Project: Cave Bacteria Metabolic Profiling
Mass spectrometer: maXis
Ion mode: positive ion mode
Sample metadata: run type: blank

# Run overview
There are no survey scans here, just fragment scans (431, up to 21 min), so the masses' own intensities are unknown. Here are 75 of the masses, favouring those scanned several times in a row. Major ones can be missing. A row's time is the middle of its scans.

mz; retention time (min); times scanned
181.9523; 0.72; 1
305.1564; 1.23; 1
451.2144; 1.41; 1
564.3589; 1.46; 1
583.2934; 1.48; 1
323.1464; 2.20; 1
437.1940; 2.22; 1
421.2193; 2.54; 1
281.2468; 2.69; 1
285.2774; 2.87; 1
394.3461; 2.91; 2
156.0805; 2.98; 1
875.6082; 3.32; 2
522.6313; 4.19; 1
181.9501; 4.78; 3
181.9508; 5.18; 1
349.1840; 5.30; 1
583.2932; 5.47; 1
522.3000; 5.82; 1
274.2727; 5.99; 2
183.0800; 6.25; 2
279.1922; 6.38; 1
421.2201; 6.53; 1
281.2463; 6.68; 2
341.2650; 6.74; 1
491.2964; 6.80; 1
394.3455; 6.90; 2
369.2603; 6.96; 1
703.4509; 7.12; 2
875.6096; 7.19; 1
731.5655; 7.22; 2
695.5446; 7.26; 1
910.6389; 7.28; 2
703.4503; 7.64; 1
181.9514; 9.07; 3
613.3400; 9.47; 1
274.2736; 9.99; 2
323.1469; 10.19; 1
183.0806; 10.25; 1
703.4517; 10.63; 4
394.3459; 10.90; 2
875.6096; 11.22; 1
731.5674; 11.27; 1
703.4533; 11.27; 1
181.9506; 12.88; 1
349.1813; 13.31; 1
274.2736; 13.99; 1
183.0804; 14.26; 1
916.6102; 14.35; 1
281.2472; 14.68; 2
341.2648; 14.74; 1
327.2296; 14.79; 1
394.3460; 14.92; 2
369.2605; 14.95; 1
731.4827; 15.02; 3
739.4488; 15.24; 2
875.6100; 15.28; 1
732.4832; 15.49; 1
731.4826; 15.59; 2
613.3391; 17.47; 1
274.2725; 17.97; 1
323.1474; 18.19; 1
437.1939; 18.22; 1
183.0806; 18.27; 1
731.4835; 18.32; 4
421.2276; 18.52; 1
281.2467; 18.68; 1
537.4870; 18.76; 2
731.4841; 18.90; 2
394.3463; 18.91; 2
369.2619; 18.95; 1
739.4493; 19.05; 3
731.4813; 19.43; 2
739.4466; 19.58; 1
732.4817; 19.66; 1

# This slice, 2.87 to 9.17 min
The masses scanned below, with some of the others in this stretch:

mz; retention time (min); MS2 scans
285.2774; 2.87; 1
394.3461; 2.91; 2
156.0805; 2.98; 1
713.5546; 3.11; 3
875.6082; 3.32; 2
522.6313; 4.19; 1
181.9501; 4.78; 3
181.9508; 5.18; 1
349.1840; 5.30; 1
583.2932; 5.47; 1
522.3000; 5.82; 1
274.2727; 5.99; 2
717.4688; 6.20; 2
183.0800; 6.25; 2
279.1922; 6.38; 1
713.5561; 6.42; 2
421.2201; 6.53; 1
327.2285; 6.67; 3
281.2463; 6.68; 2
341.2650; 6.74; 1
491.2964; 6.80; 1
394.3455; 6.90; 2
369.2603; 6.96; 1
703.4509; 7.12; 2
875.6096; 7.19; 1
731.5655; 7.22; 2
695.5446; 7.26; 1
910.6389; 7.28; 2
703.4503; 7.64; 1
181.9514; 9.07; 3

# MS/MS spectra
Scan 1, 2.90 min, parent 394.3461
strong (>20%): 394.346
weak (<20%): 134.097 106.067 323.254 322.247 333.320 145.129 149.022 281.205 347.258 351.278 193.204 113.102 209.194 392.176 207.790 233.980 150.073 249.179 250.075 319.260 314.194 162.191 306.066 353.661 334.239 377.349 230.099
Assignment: Best ion formula, uncertain: C28H44N+. A better scan would help confirm this.

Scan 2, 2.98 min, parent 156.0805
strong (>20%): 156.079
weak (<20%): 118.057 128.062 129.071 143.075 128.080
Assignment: Best ion formula, uncertain: C11H10N+.
Candidates for C11H9N [M+H]+, with the chance of each: 4-phenylpyridine, c1ccc(-c2ccncc2)cc1 0.30; none of these 0.70
Peaks: m/z 129.071 C10H9+ (HCN lost)

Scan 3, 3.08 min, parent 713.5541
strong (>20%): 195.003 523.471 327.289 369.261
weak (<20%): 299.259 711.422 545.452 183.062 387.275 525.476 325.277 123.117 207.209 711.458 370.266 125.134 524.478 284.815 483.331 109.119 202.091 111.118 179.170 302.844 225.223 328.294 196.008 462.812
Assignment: Small ions: 125.134 C9H17+, 111.118 C8H15+.

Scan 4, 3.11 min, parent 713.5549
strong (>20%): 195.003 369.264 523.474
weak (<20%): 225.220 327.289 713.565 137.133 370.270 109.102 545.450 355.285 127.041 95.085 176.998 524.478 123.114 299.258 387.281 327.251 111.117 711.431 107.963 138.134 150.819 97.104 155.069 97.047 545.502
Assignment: Small ions: 137.133 C10H17+, 111.117 C8H15+, 109.102 C8H13+.

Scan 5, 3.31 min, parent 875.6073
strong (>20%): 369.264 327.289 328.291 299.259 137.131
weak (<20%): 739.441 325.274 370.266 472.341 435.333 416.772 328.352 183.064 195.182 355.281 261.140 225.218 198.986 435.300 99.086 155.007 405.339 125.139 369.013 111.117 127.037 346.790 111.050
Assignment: Small ions: 111.117 C8H15+.

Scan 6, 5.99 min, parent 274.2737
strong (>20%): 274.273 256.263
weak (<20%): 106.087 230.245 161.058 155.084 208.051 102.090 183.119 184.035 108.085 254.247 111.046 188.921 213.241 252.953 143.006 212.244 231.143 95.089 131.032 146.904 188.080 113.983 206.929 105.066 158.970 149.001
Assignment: Best ion formula, uncertain: C16H36NO2+.

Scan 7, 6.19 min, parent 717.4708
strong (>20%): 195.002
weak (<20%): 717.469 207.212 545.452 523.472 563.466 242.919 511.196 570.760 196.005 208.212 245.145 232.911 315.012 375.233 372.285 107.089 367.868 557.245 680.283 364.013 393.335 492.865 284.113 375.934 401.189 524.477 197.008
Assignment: Best ion formula, uncertain: C36H71NaO10P+.
Peaks: m/z 717.469 precursor; m/z 401.189 C16H34O9P+; m/z 207.212 C15H27+; m/z 195.002 C3H9NaO6P+

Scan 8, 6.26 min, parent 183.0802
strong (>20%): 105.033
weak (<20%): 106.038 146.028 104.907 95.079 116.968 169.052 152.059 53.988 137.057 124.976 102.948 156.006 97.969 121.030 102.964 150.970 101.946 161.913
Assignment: Likely formula C13H10O ([M+H]+, ion C13H11O+).
Candidates for C13H10O [M+H]+, with the chance of each: Benzophenone, O=C(c1ccccc1)c1ccccc1 0.44; 2-cyclopenta-2,4-dien-1-ylidene-1-phenylethanone, O=C(C=C1C=CC=C1)c1ccccc1 0.04; Atractylodin, CC=CC#CC#CC=Cc1ccco1 0.04; none of these 0.48
Peaks: m/z 105.033 C7H5O+ (C6H6 lost)

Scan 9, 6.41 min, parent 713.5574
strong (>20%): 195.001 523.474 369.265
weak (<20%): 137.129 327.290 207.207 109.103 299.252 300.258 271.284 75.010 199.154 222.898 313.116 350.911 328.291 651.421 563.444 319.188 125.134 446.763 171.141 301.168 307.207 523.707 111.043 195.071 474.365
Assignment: Small ions: 125.134 C9H17+, 109.103 C8H13+.

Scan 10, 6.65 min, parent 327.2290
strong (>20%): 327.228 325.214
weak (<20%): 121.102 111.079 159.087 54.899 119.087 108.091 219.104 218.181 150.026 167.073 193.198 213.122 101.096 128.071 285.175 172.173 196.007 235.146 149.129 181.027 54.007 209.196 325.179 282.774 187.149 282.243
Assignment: Composition C20H32NaO2+; not identified further. Another ion of the same compound would help confirm this.

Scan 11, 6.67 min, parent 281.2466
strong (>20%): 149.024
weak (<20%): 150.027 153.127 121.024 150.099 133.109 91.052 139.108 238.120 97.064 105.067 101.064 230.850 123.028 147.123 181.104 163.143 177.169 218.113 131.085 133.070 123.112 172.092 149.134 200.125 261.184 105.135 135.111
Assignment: Small ions: 149.134 C11H17+.

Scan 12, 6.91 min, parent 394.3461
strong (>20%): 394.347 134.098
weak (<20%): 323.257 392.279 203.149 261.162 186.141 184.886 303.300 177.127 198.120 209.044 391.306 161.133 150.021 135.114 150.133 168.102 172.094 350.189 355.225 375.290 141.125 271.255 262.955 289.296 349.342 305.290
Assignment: Best ion formula, uncertain: C28H44N+. A better scan would help confirm this.

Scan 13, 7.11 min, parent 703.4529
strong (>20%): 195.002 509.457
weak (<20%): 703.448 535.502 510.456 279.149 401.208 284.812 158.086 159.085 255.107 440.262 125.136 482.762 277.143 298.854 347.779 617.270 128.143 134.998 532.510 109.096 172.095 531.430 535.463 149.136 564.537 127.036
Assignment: Best ion formula, uncertain: C35H69NaO10P+.
Peaks: m/z 703.448 precursor; m/z 401.208 C18H35NaO6P+; m/z 195.002 C3H9NaO6P+; m/z 127.036 C4H8NaO3+

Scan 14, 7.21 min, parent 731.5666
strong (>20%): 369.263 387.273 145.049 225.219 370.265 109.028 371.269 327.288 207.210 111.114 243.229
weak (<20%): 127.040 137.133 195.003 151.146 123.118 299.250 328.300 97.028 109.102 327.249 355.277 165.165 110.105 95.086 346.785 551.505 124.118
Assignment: Best ion formula, uncertain: C41H79O10+.
Peaks: m/z 551.505 C35H67O4+; m/z 369.263 C21H37O5+; m/z 327.288 C20H39O3+; m/z 243.229 C15H31O2+; m/z 225.219 C15H29O+; m/z 207.210 C15H27+; m/z 165.165 C12H21+; m/z 145.049 C6H9O4+; m/z 137.133 C10H17+; m/z 127.040 C6H7O3+; m/z 123.118 C9H15+; m/z 109.102 C8H13+; m/z 109.028 C6H5O2+; m/z 97.028 C5H5O2+; m/z 95.086 C7H11+

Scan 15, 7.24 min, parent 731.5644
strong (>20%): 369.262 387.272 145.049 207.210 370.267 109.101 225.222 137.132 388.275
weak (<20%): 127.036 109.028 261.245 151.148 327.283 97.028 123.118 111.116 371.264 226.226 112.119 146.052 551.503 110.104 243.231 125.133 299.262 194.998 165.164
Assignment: Best ion formula, uncertain: C41H79O10+.
Peaks: m/z 551.503 C35H67O4+; m/z 299.262 C18H35O3+; m/z 261.245 C15H33O3+; m/z 243.231 C15H31O2+; m/z 225.222 C15H29O+; m/z 207.210 C15H27+; m/z 165.164 C12H21+; m/z 151.148 C11H19+; m/z 145.049 C6H9O4+; m/z 137.132 C10H17+; m/z 125.133 C9H17+; m/z 123.118 C9H15+; m/z 111.116 C8H15+; m/z 109.101 C8H13+; m/z 109.028 C6H5O2+; m/z 97.028 C5H5O2+

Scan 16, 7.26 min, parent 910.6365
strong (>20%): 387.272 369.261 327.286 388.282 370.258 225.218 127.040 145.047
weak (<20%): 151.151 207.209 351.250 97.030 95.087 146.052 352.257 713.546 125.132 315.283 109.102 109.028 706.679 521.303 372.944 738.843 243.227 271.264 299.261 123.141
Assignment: Small ions: 125.132 C9H17+, 95.087 C7H11+.

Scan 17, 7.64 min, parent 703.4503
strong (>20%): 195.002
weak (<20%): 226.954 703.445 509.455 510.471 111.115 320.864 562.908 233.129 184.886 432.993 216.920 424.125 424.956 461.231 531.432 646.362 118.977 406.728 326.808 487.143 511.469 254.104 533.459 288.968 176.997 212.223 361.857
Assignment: Best ion formula, uncertain: C35H69NaO10P+.
Peaks: m/z 703.445 precursor; m/z 226.954 C2H5NaO9P+; m/z 195.002 C3H9NaO6P+

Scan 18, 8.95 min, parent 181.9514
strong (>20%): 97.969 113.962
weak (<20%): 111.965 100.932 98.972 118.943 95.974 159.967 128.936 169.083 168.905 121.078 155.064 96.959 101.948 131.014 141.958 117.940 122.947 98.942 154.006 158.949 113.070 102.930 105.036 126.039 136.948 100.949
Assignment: Reads as inorganic or metal-containing ion. A better scan would help confirm this.

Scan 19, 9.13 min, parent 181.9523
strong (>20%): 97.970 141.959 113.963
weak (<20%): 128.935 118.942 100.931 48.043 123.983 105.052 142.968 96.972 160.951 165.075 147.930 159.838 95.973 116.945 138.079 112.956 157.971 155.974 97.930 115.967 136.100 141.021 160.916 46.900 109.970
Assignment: Reads as inorganic or metal-containing ion. A better scan would help confirm this.

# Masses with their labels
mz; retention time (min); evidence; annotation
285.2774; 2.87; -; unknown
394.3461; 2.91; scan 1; tentatively C28H44N+
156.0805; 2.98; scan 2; tentatively C11H10N+
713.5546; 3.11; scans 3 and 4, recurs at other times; unknown (perhaps background, or a peak's tail)
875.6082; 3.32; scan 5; unknown
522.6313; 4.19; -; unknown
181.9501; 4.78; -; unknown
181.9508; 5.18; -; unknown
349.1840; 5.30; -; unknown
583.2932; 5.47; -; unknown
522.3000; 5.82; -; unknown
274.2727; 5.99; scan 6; tentatively C16H36NO2+
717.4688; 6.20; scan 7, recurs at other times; tentatively C36H71NaO10P+ (perhaps background, or a peak's tail)
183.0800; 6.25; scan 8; probably C13H10O [M+H]+
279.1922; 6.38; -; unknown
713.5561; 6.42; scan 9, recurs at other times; unknown (perhaps background, or a peak's tail)
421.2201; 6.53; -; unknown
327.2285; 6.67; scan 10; probably C20H32NaO2+
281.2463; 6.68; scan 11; unknown
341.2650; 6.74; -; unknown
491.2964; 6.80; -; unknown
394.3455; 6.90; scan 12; tentatively C28H44N+
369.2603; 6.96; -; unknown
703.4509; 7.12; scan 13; tentatively C35H69NaO10P+
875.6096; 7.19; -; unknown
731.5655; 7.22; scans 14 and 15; tentatively C41H79O10+
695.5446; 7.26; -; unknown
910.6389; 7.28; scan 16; unknown
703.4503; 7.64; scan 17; tentatively C35H69NaO10P+
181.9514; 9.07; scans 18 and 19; probably an inorganic or metal-containing ion